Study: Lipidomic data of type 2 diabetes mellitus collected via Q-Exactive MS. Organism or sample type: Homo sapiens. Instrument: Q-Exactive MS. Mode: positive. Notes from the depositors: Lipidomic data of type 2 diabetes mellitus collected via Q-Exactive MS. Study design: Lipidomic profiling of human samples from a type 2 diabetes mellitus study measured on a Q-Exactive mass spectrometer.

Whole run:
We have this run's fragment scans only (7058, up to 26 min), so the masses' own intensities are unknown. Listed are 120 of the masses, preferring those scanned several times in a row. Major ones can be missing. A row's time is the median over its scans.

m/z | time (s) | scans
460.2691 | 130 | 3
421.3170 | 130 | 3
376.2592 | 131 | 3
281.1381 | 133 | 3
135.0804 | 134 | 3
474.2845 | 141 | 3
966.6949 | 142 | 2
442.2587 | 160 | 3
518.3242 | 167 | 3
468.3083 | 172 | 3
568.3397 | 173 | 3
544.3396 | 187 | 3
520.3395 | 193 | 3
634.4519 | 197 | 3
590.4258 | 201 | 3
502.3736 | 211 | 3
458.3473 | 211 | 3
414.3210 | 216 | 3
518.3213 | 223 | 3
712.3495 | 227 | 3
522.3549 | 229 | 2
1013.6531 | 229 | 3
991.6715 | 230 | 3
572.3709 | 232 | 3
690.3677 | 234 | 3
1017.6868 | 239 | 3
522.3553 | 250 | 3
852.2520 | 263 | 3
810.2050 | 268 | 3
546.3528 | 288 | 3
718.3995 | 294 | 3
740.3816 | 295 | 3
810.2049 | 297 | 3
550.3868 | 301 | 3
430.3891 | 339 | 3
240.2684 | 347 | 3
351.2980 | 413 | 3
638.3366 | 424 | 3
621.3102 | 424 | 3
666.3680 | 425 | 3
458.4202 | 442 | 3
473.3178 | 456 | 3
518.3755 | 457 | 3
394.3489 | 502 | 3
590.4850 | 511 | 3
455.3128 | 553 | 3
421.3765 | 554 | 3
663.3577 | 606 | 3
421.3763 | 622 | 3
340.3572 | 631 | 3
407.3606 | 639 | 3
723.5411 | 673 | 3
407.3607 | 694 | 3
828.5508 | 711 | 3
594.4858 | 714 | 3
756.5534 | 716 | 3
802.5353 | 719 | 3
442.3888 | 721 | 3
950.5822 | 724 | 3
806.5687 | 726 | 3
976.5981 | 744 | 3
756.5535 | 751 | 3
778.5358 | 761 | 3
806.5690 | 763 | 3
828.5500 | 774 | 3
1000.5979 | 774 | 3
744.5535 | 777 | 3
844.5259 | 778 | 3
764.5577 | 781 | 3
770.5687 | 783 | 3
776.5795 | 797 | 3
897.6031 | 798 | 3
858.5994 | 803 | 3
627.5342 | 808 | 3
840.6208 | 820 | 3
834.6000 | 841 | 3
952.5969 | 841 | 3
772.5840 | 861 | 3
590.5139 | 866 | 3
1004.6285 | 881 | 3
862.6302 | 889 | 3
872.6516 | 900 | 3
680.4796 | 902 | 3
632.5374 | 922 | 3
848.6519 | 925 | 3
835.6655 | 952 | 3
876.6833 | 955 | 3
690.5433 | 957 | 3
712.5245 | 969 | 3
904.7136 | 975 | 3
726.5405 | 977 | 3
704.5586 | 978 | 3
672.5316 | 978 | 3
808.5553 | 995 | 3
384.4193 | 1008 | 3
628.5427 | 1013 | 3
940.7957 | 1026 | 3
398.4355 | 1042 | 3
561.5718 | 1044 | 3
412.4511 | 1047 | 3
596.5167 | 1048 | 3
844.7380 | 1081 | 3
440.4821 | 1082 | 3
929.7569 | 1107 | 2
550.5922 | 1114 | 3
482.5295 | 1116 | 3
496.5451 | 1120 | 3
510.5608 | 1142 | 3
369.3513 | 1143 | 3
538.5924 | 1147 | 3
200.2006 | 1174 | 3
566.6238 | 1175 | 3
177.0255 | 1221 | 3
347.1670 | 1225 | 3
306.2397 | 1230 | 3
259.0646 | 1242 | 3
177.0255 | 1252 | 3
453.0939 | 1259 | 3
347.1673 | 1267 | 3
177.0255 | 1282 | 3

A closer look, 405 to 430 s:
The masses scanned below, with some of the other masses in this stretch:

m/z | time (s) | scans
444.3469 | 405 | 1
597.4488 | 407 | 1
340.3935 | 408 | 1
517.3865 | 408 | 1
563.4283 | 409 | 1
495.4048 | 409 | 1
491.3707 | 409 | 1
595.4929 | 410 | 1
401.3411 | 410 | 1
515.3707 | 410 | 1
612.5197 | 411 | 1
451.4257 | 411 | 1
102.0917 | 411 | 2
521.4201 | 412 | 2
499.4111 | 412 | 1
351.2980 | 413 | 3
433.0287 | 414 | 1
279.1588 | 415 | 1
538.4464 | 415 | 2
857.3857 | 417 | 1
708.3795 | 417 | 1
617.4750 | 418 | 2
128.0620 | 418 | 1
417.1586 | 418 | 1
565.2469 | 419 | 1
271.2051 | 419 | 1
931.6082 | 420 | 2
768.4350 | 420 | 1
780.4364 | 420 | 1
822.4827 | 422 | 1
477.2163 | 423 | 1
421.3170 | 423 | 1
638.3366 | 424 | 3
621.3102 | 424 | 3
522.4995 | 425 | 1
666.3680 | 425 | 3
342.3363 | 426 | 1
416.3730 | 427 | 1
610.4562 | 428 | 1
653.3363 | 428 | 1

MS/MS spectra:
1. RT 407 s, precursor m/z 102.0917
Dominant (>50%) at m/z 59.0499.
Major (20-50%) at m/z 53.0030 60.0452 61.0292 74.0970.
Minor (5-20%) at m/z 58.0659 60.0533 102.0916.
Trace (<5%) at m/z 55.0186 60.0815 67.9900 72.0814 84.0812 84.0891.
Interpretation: Best ion formula, uncertain: C5H12NO+. Estimated probability 0.90.
Peak assignments:
  58.0659 C3H8N+
  59.0499 C3H7O+
  60.0452 C2H6NO+
  74.0970 C4H12N+
  84.0812 C5H10N+
  102.0916 C5H12NO+ (precursor)

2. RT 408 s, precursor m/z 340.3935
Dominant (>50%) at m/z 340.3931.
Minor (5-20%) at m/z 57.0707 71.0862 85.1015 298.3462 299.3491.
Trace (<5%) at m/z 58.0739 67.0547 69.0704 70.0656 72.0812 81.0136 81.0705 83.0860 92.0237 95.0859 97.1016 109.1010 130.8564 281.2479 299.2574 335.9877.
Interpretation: The ion is C23H50N+.

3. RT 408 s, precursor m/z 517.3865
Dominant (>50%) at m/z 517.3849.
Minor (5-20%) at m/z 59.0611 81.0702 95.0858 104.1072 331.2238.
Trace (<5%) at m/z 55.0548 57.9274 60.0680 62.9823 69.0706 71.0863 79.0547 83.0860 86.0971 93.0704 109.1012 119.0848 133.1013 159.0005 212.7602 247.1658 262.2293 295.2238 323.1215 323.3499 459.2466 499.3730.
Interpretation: By mass alone: 133.1013 C10H13+, 109.1012 C8H13+, 104.1072 C5H14NO+, 95.0858 C7H11+, 93.0704 C7H9+, 86.0971 C5H12N+, 83.0860 C6H11+, 81.0702 C6H9+, 79.0547 C6H7+, 55.0548 C4H7+. Possible markers: 104.1072 (choline).

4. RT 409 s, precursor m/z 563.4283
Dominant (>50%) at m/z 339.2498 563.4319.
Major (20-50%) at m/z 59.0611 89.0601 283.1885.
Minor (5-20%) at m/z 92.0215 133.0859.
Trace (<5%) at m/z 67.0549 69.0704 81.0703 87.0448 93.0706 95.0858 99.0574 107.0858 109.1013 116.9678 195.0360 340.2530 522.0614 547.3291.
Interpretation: By mass alone: 133.0859 C6H13O3+, 109.1013 C8H13+, 95.0858 C7H11+, 89.0601 C4H9O2+, 81.0703 C6H9+, 69.0704 C5H9+. Possible markers: 89.0601 (polyethylene glycol unit).

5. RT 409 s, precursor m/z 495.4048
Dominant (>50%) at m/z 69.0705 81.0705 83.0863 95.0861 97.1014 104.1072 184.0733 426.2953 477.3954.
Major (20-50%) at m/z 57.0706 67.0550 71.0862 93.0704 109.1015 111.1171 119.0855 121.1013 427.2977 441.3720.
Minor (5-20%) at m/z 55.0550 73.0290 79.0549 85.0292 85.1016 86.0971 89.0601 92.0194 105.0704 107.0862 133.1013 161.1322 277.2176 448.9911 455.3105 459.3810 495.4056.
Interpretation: Neutral losses: H2O to 477.3954. By mass alone: 133.1013 C10H13+, 121.1013 C9H13+, 119.0855 C9H11+, 111.1171 C8H15+, 109.1015 C8H13+, 107.0862 C8H11+, 105.0704 C8H9+, 104.1072 C5H14NO+, 97.1014 C7H13+, 95.0861 C7H11+, 93.0704 C7H9+, 89.0601 C4H9O2+, 86.0971 C5H12N+, 85.1016 C6H13+, 81.0705 C6H9+, 79.0549 C6H7+, 73.0290 C3H5O2+, 71.0862 C5H11+, 69.0705 C5H9+. Possible markers: 104.1072 (choline), 89.0601 (polyethylene glycol unit).

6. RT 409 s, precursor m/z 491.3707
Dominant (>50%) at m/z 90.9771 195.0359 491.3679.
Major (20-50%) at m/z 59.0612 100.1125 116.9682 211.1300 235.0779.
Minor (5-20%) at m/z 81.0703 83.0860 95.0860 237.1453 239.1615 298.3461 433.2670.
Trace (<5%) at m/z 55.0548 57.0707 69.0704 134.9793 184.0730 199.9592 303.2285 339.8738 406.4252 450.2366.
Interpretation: By mass alone: 100.1125 C6H14N+, 95.0860 C7H11+, 83.0860 C6H11+, 81.0703 C6H9+.

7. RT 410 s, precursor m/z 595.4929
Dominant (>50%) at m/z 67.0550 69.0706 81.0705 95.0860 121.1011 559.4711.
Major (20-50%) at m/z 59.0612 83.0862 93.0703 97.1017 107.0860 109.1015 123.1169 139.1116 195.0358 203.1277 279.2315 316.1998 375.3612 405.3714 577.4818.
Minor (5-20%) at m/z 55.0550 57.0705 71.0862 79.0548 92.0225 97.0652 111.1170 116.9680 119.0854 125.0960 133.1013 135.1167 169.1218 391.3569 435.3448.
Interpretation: C36H67O6+; most likely C36H66O6 as [M+H]+. No structure assigned. Estimated probability 0.88.
Peak assignments:
  55.0550 C4H7+
  57.0705 C4H9+
  67.0550 C5H7+
  69.0706 C5H9+
  71.0862 C5H11+
  79.0548 C6H7+
  81.0705 C6H9+
  83.0862 C6H11+
  93.0703 C7H9+
  95.0860 C7H11+
  97.0652 C6H9O+
  97.1017 C7H13+
  107.0860 C8H11+
  109.1015 C8H13+
  111.1170 C8H15+
  119.0854 C9H11+
  121.1011 C9H13+
  123.1169 C9H15+
  125.0960 C8H13O+
  133.1013 C10H13+
  135.1167 C10H15+
  139.1116 C9H15O+
  169.1218 C10H17O2+
  203.1277 C10H19O4+

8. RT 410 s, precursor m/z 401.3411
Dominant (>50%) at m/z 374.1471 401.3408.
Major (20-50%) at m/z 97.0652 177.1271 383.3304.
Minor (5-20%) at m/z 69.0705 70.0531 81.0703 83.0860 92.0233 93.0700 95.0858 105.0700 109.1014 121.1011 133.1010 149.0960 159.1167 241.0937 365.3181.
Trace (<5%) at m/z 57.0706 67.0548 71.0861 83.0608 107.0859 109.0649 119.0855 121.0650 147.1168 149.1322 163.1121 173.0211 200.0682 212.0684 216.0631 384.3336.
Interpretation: C27H45O2+; most likely C27H44O2 as [M+H]+. No structure assigned. Estimated probability 0.90. Likely class: Steroids and steroid derivatives.
Ranked candidates for C27H44O2 [M+H]+:
  7-alpha-hydroxy-4-cholesten-3-one, CC(C)CCCC(C)C1CCC2C3C(O)CC4=CC(=O)CCC4(C)C3CCC12C: 0.24
  CC(C)CCCC(C)C1CCC2C3CCC4=CC(=O)CC(O)C4(C)C3CCC12C: 0.05
  cholesta-5,7-dien-3beta,4beta-diol, CC(C)CCCC(C)C1CCC2C3=CC=C4C(O)C(O)CCC4(C)C3CCC21C: 0.05
  CC(C)CCCC(C)C1CCC2C3CCC4(O)C=CC(=O)CC4(C)C3CCC12C: 0.04
  other: 0.62
Peak assignments:
  57.0706 C4H9+
  67.0548 C5H7+
  69.0705 C5H9+
  71.0861 C5H11+
  81.0703 C6H9+
  83.0860 C6H11+
  93.0700 C7H9+
  95.0858 C7H11+
  97.0652 C6H9O+
  105.0700 C8H9+
  107.0859 C8H11+
  109.0649 C7H9O+
  109.1014 C8H13+
  119.0855 C9H11+
  121.0650 C8H9O+
  121.1011 C9H13+
  133.1010 C10H13+
  147.1168 C11H15+
  149.0960 C10H13O+
  149.1322 C11H17+
  159.1167 C12H15+
  163.1121 C11H15O+
  177.1271 C12H17O+
  401.3408 C27H45O2+ (precursor)

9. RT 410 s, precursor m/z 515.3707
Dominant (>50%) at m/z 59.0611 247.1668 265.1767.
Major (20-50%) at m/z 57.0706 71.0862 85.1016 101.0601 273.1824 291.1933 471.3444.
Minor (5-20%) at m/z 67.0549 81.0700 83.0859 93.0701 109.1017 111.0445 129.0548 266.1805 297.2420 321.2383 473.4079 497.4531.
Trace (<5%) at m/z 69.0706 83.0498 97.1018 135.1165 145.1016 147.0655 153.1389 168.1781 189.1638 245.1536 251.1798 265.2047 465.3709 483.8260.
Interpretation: C30H52NaO5+; most likely C30H52O5 as [M+Na]+. No structure assigned. Estimated probability 0.72.
Peak assignments:
  57.0706 C4H9+
  67.0549 C5H7+
  69.0706 C5H9+
  71.0862 C5H11+
  81.0700 C6H9+
  83.0498 C5H7O+
  83.0859 C6H11+
  85.1016 C6H13+
  93.0701 C7H9+
  97.1018 C7H13+
  101.0601 C5H9O2+
  109.1017 C8H13+
  111.0445 C6H7O2+
  129.0548 C6H9O3+
  145.1016 C11H13+
  189.1638 C14H21+
  245.1536 C16H21O2+
  247.1668 C14H24NaO2+
  251.1798 C19H23+
  273.1824 C16H26NaO2+
  291.1933 C16H28NaO3+
  471.3444 C28H48NaO4+

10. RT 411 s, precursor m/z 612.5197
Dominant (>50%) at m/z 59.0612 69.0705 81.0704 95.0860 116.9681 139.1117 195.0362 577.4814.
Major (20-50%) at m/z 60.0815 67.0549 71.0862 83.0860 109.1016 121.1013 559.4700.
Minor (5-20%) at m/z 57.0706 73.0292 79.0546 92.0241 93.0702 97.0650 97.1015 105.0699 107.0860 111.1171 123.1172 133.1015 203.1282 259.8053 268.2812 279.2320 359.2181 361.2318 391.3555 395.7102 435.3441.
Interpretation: Comes out with scan 7, and together they fit one molecule, C36H66O6, as [M+H]+ there and [M+NH4]+ here. The ion is then C36H70NO6+.
Peak assignments:
  57.0706 C4H9+
  67.0549 C5H7+
  69.0705 C5H9+
  71.0862 C5H11+
  73.0292 C3H5O2+
  79.0546 C6H7+
  81.0704 C6H9+
  83.0860 C6H11+
  93.0702 C7H9+
  95.0860 C7H11+
  97.0650 C6H9O+
  97.1015 C7H13+
  105.0699 C8H9+
  107.0860 C8H11+
  109.1016 C8H13+
  111.1171 C8H15+
  121.1013 C9H13+
  123.1172 C9H15+
  133.1015 C10H13+
  139.1117 C9H15O+
  203.1282 C10H19O4+
  279.2320 C18H31O2+

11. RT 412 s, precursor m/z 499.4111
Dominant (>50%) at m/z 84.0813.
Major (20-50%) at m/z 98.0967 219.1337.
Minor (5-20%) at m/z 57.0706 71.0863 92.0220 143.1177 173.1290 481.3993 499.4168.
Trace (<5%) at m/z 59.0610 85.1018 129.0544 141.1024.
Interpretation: By mass alone: 173.1290 C8H17N2O2+, 98.0967 C6H12N+, 84.0813 C5H10N+. Possible markers: 84.0813 (lysine or pipecolate immonium). Formula candidates: C28H55N2O5+ 0.48.

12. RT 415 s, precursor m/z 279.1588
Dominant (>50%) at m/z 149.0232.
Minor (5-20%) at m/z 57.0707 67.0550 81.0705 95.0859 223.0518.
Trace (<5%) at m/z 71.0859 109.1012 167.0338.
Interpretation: Tentatively Dibutyl phthalate, CCCCOC(=O)c1ccccc1C(=O)OCCCC or a related isomer (C16H22O4, [M+H]+). Estimated probability 0.65. Likely class: Benzene and substituted derivatives.
Peak assignments:
  57.0707 C4H9+
  67.0550 C5H7+
  81.0705 C6H9+
  95.0859 C7H11+
  149.0232 C8H5O3+
  167.0338 C8H7O4+

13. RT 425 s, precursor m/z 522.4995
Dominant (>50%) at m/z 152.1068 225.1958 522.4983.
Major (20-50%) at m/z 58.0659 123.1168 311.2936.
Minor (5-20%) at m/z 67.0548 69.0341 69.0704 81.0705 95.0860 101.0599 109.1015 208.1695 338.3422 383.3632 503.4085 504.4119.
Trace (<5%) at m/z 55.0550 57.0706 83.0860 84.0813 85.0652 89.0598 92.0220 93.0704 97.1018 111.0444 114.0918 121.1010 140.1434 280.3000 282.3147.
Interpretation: By mass alone: 123.1168 C9H15+, 114.0918 C6H12NO+, 109.1015 C8H13+, 101.0599 C5H9O2+, 95.0860 C7H11+, 84.0813 C5H10N+, 81.0705 C6H9+, 69.0704 C5H9+, 69.0341 C4H5O+, 67.0548 C5H7+.

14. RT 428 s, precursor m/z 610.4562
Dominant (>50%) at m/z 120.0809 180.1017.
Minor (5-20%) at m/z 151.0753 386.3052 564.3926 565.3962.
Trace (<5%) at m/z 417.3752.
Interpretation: Best ion formula, uncertain: C37H60N3O4+. Estimated probability 0.57.
Peak assignments:
  120.0809 C8H10N+
  151.0753 C9H11O2+
  180.1017 C10H14NO2+
  386.3052 C25H40NO2+

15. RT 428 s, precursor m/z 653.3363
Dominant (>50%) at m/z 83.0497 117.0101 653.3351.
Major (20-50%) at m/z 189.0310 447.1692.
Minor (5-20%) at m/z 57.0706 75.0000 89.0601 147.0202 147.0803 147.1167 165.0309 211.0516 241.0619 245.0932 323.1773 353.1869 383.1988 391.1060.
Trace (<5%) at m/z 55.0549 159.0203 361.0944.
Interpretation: By mass alone: 147.1167 C11H15+, 89.0601 C4H9O2+, 83.0497 C5H7O+.

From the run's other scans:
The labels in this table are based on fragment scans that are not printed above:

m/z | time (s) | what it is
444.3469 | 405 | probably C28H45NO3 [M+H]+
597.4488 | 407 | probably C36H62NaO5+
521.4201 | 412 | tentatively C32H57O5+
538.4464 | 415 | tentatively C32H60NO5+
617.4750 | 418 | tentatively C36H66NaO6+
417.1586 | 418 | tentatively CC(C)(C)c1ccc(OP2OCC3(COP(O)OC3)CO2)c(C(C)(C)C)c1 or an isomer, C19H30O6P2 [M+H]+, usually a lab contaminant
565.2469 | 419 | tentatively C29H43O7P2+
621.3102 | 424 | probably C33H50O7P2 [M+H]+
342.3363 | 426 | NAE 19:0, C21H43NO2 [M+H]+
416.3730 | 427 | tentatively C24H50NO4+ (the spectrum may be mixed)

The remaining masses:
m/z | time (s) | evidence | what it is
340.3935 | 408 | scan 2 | probably C23H50N+
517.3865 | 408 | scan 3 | unassigned
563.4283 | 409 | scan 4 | unassigned
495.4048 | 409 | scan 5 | unassigned
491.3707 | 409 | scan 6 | unassigned
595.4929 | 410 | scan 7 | probably C36H66O6 [M+H]+
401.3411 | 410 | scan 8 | probably C27H44O2 [M+H]+
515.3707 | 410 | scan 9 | probably C30H52O5 [M+Na]+
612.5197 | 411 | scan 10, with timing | probably [M+NH4]+ of the molecule that gives 595.4929 (C36H66O6)
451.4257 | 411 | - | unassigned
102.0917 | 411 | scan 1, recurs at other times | tentatively C5H12NO+ (perhaps background, or a peak's tail)
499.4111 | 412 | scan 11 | unassigned
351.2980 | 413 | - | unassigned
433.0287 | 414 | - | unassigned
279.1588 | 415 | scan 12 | tentatively Dibutyl phthalate or an isomer, C16H22O4 [M+H]+, usually a lab contaminant
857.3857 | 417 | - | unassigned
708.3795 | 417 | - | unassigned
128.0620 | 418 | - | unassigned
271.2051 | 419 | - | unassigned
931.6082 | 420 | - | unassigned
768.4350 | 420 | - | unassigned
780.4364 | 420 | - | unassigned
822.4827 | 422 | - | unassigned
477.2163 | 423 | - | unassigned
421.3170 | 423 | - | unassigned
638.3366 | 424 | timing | probably [M+NH4]+ of the molecule that gives 621.3102 (C33H50O7P2)
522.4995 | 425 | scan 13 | unassigned
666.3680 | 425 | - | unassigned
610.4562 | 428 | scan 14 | tentatively C37H60N3O4+
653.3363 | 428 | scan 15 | unassigned

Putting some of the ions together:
- At 410 s, 2 masses probably come from one molecule, C36H66O6: 595.4929 [M+H]+ and 612.5197 [M+NH4]+.
- At 424 s, 2 masses probably come from one molecule, C33H50O7P2: 621.3102 [M+H]+ and 638.3366 [M+NH4]+.